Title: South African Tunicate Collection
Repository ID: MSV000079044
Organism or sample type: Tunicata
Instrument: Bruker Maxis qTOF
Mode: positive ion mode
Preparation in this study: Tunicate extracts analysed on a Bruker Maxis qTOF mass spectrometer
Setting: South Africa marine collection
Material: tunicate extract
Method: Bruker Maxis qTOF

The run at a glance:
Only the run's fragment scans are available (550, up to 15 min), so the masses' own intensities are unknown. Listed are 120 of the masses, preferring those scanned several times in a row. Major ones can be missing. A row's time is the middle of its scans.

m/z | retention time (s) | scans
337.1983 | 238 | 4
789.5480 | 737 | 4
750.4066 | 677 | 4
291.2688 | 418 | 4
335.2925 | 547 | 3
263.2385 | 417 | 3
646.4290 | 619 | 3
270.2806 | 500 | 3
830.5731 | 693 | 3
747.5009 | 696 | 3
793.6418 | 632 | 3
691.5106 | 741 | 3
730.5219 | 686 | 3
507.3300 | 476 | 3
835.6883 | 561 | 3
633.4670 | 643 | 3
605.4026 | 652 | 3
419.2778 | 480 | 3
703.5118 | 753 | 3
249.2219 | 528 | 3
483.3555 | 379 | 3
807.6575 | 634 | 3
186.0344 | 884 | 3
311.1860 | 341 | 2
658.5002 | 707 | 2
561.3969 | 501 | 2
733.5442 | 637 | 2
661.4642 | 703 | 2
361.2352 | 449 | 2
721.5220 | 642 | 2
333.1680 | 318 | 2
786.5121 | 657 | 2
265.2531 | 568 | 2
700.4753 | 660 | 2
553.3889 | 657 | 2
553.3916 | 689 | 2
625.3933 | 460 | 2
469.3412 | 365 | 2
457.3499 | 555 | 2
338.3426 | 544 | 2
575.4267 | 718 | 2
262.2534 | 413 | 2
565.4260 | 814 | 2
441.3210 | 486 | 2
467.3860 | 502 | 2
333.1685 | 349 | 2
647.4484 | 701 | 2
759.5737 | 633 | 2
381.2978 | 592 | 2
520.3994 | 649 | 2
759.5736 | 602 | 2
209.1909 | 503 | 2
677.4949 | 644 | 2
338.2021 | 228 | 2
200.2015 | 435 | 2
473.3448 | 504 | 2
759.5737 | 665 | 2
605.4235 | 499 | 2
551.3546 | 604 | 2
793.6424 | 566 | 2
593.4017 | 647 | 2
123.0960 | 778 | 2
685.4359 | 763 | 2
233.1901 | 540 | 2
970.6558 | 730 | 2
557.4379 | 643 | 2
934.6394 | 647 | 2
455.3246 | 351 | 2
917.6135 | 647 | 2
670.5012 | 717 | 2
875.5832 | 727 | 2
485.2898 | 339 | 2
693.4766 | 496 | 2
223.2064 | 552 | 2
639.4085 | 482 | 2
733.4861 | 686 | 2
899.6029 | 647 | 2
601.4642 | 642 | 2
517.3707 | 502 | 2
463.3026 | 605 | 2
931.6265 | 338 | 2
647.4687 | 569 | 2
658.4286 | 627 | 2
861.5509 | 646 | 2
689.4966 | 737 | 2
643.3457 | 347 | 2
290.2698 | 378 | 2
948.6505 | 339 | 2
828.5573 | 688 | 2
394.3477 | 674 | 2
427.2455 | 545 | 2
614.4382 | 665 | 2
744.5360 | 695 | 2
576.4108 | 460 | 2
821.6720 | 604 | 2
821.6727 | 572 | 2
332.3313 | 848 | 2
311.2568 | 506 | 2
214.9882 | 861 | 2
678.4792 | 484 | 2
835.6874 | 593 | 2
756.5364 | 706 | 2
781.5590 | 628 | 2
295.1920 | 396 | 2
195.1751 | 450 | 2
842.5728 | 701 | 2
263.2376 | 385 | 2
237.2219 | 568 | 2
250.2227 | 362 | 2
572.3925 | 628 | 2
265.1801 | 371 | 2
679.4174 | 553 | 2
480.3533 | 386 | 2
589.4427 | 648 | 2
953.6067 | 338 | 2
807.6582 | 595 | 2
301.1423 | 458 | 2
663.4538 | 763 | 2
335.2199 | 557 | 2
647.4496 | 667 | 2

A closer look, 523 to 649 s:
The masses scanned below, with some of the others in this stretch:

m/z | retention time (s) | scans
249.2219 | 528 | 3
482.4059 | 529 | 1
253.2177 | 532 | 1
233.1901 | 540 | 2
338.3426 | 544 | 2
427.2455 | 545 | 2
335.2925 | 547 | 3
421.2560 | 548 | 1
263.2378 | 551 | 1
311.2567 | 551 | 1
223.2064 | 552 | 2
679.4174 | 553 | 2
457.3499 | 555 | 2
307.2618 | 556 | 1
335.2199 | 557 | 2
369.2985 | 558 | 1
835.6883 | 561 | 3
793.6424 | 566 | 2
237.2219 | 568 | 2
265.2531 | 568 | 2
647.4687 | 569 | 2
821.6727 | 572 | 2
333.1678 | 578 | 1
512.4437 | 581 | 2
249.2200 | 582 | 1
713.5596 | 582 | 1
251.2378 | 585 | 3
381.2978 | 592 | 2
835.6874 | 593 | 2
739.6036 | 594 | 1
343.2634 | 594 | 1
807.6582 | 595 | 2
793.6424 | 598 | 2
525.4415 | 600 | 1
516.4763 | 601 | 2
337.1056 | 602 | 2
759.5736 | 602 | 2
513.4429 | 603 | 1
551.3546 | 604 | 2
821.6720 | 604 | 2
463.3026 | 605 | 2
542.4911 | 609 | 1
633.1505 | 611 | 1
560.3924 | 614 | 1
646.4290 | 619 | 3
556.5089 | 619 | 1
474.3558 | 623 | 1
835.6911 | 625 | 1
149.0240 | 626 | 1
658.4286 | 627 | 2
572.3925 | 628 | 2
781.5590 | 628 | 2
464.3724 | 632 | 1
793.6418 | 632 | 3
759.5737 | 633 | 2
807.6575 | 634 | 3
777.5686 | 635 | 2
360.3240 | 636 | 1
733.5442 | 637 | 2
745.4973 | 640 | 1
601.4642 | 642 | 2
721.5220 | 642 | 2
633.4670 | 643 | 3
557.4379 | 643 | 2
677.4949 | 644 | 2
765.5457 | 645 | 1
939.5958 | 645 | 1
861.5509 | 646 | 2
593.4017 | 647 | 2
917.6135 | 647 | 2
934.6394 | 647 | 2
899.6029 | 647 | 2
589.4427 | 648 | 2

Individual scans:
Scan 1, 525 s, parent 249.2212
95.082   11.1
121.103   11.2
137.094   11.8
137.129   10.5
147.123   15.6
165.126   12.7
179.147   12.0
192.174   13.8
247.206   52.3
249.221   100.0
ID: Best ion formula, uncertain: C17H29O+.

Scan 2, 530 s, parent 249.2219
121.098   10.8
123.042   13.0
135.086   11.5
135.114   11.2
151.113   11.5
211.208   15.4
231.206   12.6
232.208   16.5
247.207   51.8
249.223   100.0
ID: Best ion formula, uncertain: C17H29O+.

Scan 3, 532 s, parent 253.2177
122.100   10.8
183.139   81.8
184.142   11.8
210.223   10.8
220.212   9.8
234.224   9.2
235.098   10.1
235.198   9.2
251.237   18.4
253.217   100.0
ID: Ion formula C16H29O2+; adduct and structure open. A better scan would help confirm this.

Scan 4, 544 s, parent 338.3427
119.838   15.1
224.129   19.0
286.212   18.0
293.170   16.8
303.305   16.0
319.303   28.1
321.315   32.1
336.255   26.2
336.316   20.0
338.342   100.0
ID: Ion formula C22H44NO+; adduct and structure open. A better scan would help confirm this.

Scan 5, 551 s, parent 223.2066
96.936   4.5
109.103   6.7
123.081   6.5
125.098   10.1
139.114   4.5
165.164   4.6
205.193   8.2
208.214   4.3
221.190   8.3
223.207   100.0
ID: C15H27O+; most likely C15H26O as [M+H]+. No structure assigned.

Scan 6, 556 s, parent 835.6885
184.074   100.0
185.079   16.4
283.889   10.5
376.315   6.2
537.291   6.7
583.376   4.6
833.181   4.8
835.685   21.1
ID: Best ion formula, uncertain: C46H96N2O8P+. Class: Glycerophospholipids.
Peak formulas, by exact mass: 184.074 = C5H15NO4P+ | 835.685 = C46H96N2O8P+ (precursor)

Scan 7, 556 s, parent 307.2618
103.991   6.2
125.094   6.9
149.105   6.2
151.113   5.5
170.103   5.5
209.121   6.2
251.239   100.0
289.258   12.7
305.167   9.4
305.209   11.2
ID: Candidate ion formulas, none certain: C20H35O2+ 0.41. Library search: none.

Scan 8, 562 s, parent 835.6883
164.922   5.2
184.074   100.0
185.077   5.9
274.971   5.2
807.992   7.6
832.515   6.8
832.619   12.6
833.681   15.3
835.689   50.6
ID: Best ion formula, uncertain: C46H96N2O8P+. Class: Glycerophospholipids.
Peak formulas, by exact mass: 184.074 = C5H15NO4P+ | 835.689 = C46H96N2O8P+ (precursor)

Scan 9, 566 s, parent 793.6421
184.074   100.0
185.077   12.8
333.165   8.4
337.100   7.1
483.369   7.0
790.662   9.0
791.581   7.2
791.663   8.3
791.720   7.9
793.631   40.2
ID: Best ion formula, uncertain: C43H90N2O8P+.
Peak formulas, by exact mass: 184.074 = C5H15NO4P+

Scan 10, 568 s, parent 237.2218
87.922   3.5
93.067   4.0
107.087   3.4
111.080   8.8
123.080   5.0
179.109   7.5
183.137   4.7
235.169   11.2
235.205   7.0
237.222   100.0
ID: Best ion formula, uncertain: C16H29O+.

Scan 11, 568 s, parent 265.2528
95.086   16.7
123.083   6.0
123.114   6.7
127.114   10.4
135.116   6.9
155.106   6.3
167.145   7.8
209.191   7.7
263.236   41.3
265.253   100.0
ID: Best ion formula, uncertain: C18H33O+.

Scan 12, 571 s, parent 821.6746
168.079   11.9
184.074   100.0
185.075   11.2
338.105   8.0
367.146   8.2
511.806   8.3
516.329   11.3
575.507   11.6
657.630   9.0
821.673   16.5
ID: Best ion formula, uncertain: C45H94N2O8P+.
Peak formulas, by exact mass: 168.079 = C5H15NO3P+ | 184.074 = C5H15NO4P+ | 821.673 = C45H94N2O8P+ (precursor)

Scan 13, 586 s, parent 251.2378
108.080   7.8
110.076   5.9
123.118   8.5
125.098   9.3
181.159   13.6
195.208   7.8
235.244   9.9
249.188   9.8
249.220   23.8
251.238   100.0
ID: Best ion formula, uncertain: C17H31O+.

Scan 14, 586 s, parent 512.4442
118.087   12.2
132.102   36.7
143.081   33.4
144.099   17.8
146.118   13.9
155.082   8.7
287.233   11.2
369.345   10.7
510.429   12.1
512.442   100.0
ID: Fragments with one fitting formula: 118.087 C5H12NO2+. No formula scored well. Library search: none.

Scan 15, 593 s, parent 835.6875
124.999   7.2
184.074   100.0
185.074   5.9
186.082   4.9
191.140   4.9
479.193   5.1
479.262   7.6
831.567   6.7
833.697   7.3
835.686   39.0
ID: C46H96N2O8P+; most likely C46H95N2O8P as [M+H]+. No structure assigned.
Peak formulas, by exact mass: 184.074 = C5H15NO4P+ | 191.140 = C8H19N2O3+ | 835.686 = C46H96N2O8P+ (precursor)

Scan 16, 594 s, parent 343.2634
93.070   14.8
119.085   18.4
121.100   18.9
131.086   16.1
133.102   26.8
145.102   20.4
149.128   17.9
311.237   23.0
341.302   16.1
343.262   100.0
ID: Best ion formula, uncertain: C23H35O2+.
Peak formulas, by exact mass: 93.070 = C7H9+ | 119.085 = C9H11+ | 121.100 = C9H13+ | 131.086 = C10H11+ | 133.102 = C10H13+ | 145.102 = C11H13+ | 311.237 = C22H31O+ (CH4O lost) | 343.262 = C23H35O2+ (precursor)

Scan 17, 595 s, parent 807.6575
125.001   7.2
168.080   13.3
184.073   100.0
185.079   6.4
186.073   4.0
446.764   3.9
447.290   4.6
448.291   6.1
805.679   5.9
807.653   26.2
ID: C44H92N2O8P+; most likely C44H88NO8P as [M+NH4]+. No structure assigned.
Peak formulas, by exact mass: 125.001 = C2H6O4P+ | 168.080 = C12H10N+ | 184.073 = C5H15NO4P+ | 807.653 = C44H92N2O8P+ (precursor)

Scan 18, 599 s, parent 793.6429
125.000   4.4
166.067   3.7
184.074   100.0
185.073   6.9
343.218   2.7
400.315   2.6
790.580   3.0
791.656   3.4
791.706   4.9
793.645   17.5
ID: C43H90N2O8P+; most likely C43H86NO8P as [M+NH4]+. No structure assigned. Class: Glycerophospholipids.
Peak formulas, by exact mass: 125.000 = C2H6O4P+ | 184.074 = C5H15NO4P+ | 793.645 = C43H90N2O8P+ (precursor)

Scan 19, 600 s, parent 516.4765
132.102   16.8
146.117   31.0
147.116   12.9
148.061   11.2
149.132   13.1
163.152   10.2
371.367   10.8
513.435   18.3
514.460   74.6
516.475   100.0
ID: Candidate ion formulas, none certain: C34H62NO2+ 0.72. Under C34H62NO2+: assigned ions: 371.367 C27H47+, 149.132 C11H17+, 147.116 C11H15+, 146.117 C7H16NO2+, 132.102 C6H14NO2+. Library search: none.

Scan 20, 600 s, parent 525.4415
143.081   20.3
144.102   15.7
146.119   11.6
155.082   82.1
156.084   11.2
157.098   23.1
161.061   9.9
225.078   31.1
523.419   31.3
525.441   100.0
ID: Fragments with one fitting formula: 146.119 C7H16NO2+. No formula scored well. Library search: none.

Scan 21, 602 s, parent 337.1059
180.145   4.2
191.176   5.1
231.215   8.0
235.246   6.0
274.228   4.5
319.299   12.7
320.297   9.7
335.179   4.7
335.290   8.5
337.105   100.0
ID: Best ion formula, uncertain: C20H17O5+. May be an in-source fragment.

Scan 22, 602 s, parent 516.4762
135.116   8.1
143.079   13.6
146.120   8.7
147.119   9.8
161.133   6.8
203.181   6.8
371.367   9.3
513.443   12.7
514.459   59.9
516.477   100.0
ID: Candidate ion formulas, none certain: C34H62NO2+ 0.62. Under C34H62NO2+: fragments: 371.367 C27H47+, 203.181 C15H23+, 161.133 C12H17+, 135.116 C10H15+. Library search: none.

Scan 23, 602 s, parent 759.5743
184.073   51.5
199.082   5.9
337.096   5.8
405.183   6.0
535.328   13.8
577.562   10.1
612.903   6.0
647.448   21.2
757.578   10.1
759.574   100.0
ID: Probably PC 34:2, C42H80NO8P, as [M+H]+. What was isolated is the M+1 isotope of that ion.

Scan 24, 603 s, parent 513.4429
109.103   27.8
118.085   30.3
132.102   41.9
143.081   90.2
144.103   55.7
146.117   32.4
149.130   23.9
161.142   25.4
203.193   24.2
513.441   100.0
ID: Fragments with one fitting formula: 118.085 C5H12NO2+. Candidate ion formulas, none certain: C33H57N2O2+ 0.30. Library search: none.

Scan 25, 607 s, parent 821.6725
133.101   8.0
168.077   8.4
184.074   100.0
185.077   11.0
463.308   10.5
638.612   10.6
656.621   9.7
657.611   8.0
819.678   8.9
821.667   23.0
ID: Best ion formula, uncertain: C45H94N2O8P+.
Peak formulas, by exact mass: 133.101 = C10H13+ | 184.074 = C5H15NO4P+ | 638.612 = C40H80NO4+ | 656.621 = C40H82NO5+ | 821.667 = C45H94N2O8P+ (precursor)

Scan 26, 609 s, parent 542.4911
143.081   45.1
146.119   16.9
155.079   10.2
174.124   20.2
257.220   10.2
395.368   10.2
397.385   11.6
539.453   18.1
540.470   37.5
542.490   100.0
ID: Fragments with one fitting formula: 146.119 C7H16NO2+. No formula scored well. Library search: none.

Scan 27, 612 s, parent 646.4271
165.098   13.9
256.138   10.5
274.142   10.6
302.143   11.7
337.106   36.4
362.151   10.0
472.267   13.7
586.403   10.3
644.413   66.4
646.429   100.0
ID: Best ion formula, uncertain: C35H61NNaO8+. A better scan would help confirm this.
Peak formulas, by exact mass: 256.138 = C9H22NO7+ | 472.267 = C25H39NNaO6+ | 646.429 = C35H61NNaO8+ (precursor)

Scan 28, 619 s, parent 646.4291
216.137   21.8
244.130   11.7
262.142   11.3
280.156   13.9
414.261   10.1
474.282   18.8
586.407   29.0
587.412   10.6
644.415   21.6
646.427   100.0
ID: Best ion formula, uncertain: C35H61NNaO8+. A better scan would help confirm this.
Peak formulas, by exact mass: 216.137 = C12H19NNaO+ | 244.130 = C13H19NNaO2+ | 280.156 = C15H22NO4+ | 414.261 = C23H37NNaO4+ | 474.282 = C25H41NNaO6+ | 586.407 = C33H57NNaO6+ (C2H4O2 lost) | 646.427 = C35H61NNaO8+ (precursor)

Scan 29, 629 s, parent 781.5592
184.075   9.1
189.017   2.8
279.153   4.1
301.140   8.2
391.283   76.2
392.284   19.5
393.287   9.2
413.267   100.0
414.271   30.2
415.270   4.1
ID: Ion formula C44H79NO8P+; adduct and structure open. Class: Glycerophospholipids. What was isolated is the M+1 isotope of that ion.

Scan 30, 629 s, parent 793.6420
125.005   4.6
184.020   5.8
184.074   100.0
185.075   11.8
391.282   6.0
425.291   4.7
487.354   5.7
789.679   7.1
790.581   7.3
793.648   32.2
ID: C43H90N2O8P+; most likely C43H86NO8P as [M+NH4]+. No structure assigned. Class: Glycerophospholipids.
Peak formulas, by exact mass: 184.074 = C5H15NO4P+ | 487.354 = C22H52N2O7P+ | 793.648 = C43H90N2O8P+ (precursor)

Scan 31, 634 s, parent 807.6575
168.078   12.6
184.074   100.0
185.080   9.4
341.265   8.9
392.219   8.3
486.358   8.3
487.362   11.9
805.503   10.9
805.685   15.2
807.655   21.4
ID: Best ion formula, uncertain: C44H92N2O8P+. Class: Glycerophospholipids.
Peak formulas, by exact mass: 168.078 = C5H15NO3P+ | 184.074 = C5H15NO4P+ | 392.219 = C18H35NO6P+ | 486.358 = C23H53NO7P+ | 807.655 = C44H92N2O8P+ (precursor)

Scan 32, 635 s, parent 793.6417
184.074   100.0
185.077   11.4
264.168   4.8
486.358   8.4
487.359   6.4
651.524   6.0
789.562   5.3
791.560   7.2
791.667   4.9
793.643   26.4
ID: Best ion formula, uncertain: C43H90N2O8P+.
Peak formulas, by exact mass: 184.074 = C5H15NO4P+ | 486.358 = C23H53NO7P+ | 793.643 = C43H90N2O8P+ (precursor)

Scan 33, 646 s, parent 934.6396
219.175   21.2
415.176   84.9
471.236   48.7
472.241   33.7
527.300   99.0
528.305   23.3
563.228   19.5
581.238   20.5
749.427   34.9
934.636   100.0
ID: [M+NH4]+ of C56H84O10; a weak lead is CC(C)(C)c1cc(CCC(=O)OCC(CO)(COC(=O)CCc2cc(C(C)(C)C)c(O)c(C(C)(C)C)c2)COC(=O)CCc2cc(C(C)(C)C)c(O)c(C(C)(C)C)c2)cc(C(C)(C)C)c1O or something close to it. This ion alone may not settle the call.
Peak formulas, by exact mass: 219.175 = C15H23O+ | 415.176 = C23H27O7+ | 527.300 = C31H43O7+ | 581.238 = C32H37O10+ | 749.427 = C44H61O10+ | 934.636 = C56H88NO10+ (precursor)

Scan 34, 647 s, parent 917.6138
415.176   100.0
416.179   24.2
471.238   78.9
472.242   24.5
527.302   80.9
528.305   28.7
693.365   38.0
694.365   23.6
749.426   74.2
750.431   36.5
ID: Appears at about the same time as scan 33, and the two masses fit one molecule, C56H84O10, as [M+NH4]+ there and [M+H]+ here. Tentatively CC(C)(C)c1cc(CCC(=O)OCC(CO)(COC(=O)CCc2cc(C(C)(C)C)c(O)c(C(C)(C)C)c2)COC(=O)CCc2cc(C(C)(C)C)c(O)c(C(C)(C)C)c2)cc(C(C)(C)C)c1O (C56H84O10, [M+H]+).
Peak formulas, by exact mass: 415.176 = C23H27O7+ | 471.238 = C27H35O7+ | 527.302 = C31H43O7+ | 693.365 = C40H53O10+ | 749.426 = C44H61O10+
Ranked candidates for C56H84O10 [M+H]+: CC(C)(C)c1cc(CCC(=O)OCC(CO)(COC(=O)CCc2cc(C(C)(C)C)c(O)c(C(C)(C)C)c2)COC(=O)CCc2cc(C(C)(C)C)c(O)c(C(C)(C)C)c2)cc(C(C)(C)C)c1O (0.66) | none of these (0.34)

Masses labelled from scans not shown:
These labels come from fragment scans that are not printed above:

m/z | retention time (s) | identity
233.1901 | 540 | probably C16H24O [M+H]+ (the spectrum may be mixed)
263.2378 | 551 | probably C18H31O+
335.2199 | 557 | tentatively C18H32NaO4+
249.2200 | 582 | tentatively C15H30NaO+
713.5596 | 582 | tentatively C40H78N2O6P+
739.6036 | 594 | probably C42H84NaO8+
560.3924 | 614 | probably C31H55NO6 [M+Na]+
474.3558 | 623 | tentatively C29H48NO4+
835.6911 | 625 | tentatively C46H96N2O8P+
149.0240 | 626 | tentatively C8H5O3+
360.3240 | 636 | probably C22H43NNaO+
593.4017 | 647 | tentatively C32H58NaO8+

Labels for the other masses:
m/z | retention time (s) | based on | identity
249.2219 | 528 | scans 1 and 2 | tentatively C17H29O+
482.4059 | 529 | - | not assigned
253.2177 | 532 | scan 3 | probably C16H29O2+
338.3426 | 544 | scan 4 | probably C22H44NO+
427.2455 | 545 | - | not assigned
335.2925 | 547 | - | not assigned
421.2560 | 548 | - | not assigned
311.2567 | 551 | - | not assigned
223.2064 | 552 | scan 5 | probably C15H26O [M+H]+
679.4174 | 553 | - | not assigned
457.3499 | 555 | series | probably an ethoxylated polymer, one of a series 44.026 Da apart in neutral mass
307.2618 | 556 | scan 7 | not assigned
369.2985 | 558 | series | probably an ethoxylated polymer, one of a series 44.026 Da apart in neutral mass
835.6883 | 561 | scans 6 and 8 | tentatively C46H96N2O8P+
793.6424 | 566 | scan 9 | tentatively C43H90N2O8P+
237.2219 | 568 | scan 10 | tentatively C16H29O+
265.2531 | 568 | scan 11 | tentatively C18H33O+
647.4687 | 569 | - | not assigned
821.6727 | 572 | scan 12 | tentatively C45H94N2O8P+
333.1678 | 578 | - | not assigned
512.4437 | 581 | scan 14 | not assigned
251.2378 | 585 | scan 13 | tentatively C17H31O+
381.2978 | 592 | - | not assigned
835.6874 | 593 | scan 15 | probably C46H95N2O8P [M+H]+
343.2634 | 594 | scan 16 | tentatively C23H35O2+
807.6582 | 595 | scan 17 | probably C44H88NO8P [M+NH4]+
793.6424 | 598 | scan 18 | probably C43H86NO8P [M+NH4]+
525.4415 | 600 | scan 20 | not assigned
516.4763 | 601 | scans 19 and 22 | not assigned
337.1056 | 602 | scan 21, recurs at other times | tentatively C20H17O5+ (perhaps background, or a peak's tail)
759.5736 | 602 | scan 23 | perhaps an isotope peak of C42H81NO8P+
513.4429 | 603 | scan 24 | not assigned
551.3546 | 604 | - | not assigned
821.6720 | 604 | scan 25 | tentatively C45H94N2O8P+
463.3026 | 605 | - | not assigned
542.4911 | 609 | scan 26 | not assigned
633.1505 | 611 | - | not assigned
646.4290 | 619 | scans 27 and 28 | tentatively C35H61NNaO8+
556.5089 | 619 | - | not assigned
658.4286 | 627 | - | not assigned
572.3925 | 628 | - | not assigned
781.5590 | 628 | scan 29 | perhaps an isotope peak of C44H79NO8P+
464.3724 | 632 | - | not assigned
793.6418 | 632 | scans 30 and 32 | probably C43H86NO8P [M+NH4]+
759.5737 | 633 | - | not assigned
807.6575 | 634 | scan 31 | tentatively C44H92N2O8P+
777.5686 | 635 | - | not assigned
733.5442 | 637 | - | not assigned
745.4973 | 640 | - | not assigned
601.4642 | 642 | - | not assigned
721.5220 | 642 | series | probably an ethoxylated polymer, one of a series 44.026 Da apart in neutral mass
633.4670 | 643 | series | probably an ethoxylated polymer, one of a series 44.026 Da apart in neutral mass
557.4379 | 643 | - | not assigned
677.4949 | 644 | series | probably an ethoxylated polymer, one of a series 44.026 Da apart in neutral mass
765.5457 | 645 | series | probably an ethoxylated polymer, one of a series 44.026 Da apart in neutral mass
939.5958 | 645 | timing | probably [M+Na]+ of the molecule that gives 917.6135 (C56H84O10), usually a lab contaminant
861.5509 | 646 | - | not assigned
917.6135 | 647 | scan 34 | tentatively CC(C)(C)c1cc(CCC(=O)OCC(CO)(COC(=O)CCc2cc(C(C)(C)C)c(O)c(C(C)(C)C)c2)COC(=O)CCc2cc(C(C)(C)C)c(O)c(C(C)(C)C)c2)cc(C(C)(C)C)c1O, C56H84O10 [M+H]+, usually a lab contaminant
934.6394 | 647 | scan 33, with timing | probably [M+NH4]+ of the molecule that gives 917.6135 (C56H84O10), usually a lab contaminant
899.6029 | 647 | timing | probably [M+H-H2O]+ of the molecule that gives 917.6135 (C56H84O10), usually a lab contaminant
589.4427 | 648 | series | probably an ethoxylated polymer, one of a series 44.026 Da apart in neutral mass

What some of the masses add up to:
- At 647 s, 4 masses probably come from one molecule, tentatively CC(C)(C)c1cc(CCC(=O)OCC(CO)(COC(=O)CCc2cc(C(C)(C)C)c(O)c(C(C)(C)C)c2)COC(=O)CCc2cc(C(C)(C)C)c(O)c(C(C)(C)C)c2)cc(C(C)(C)C)c1O (C56H84O10), usually a lab contaminant: 917.6135 [M+H]+, 939.5958 [M+Na]+, 934.6394 [M+NH4]+ and 899.6029 [M+H-H2O]+.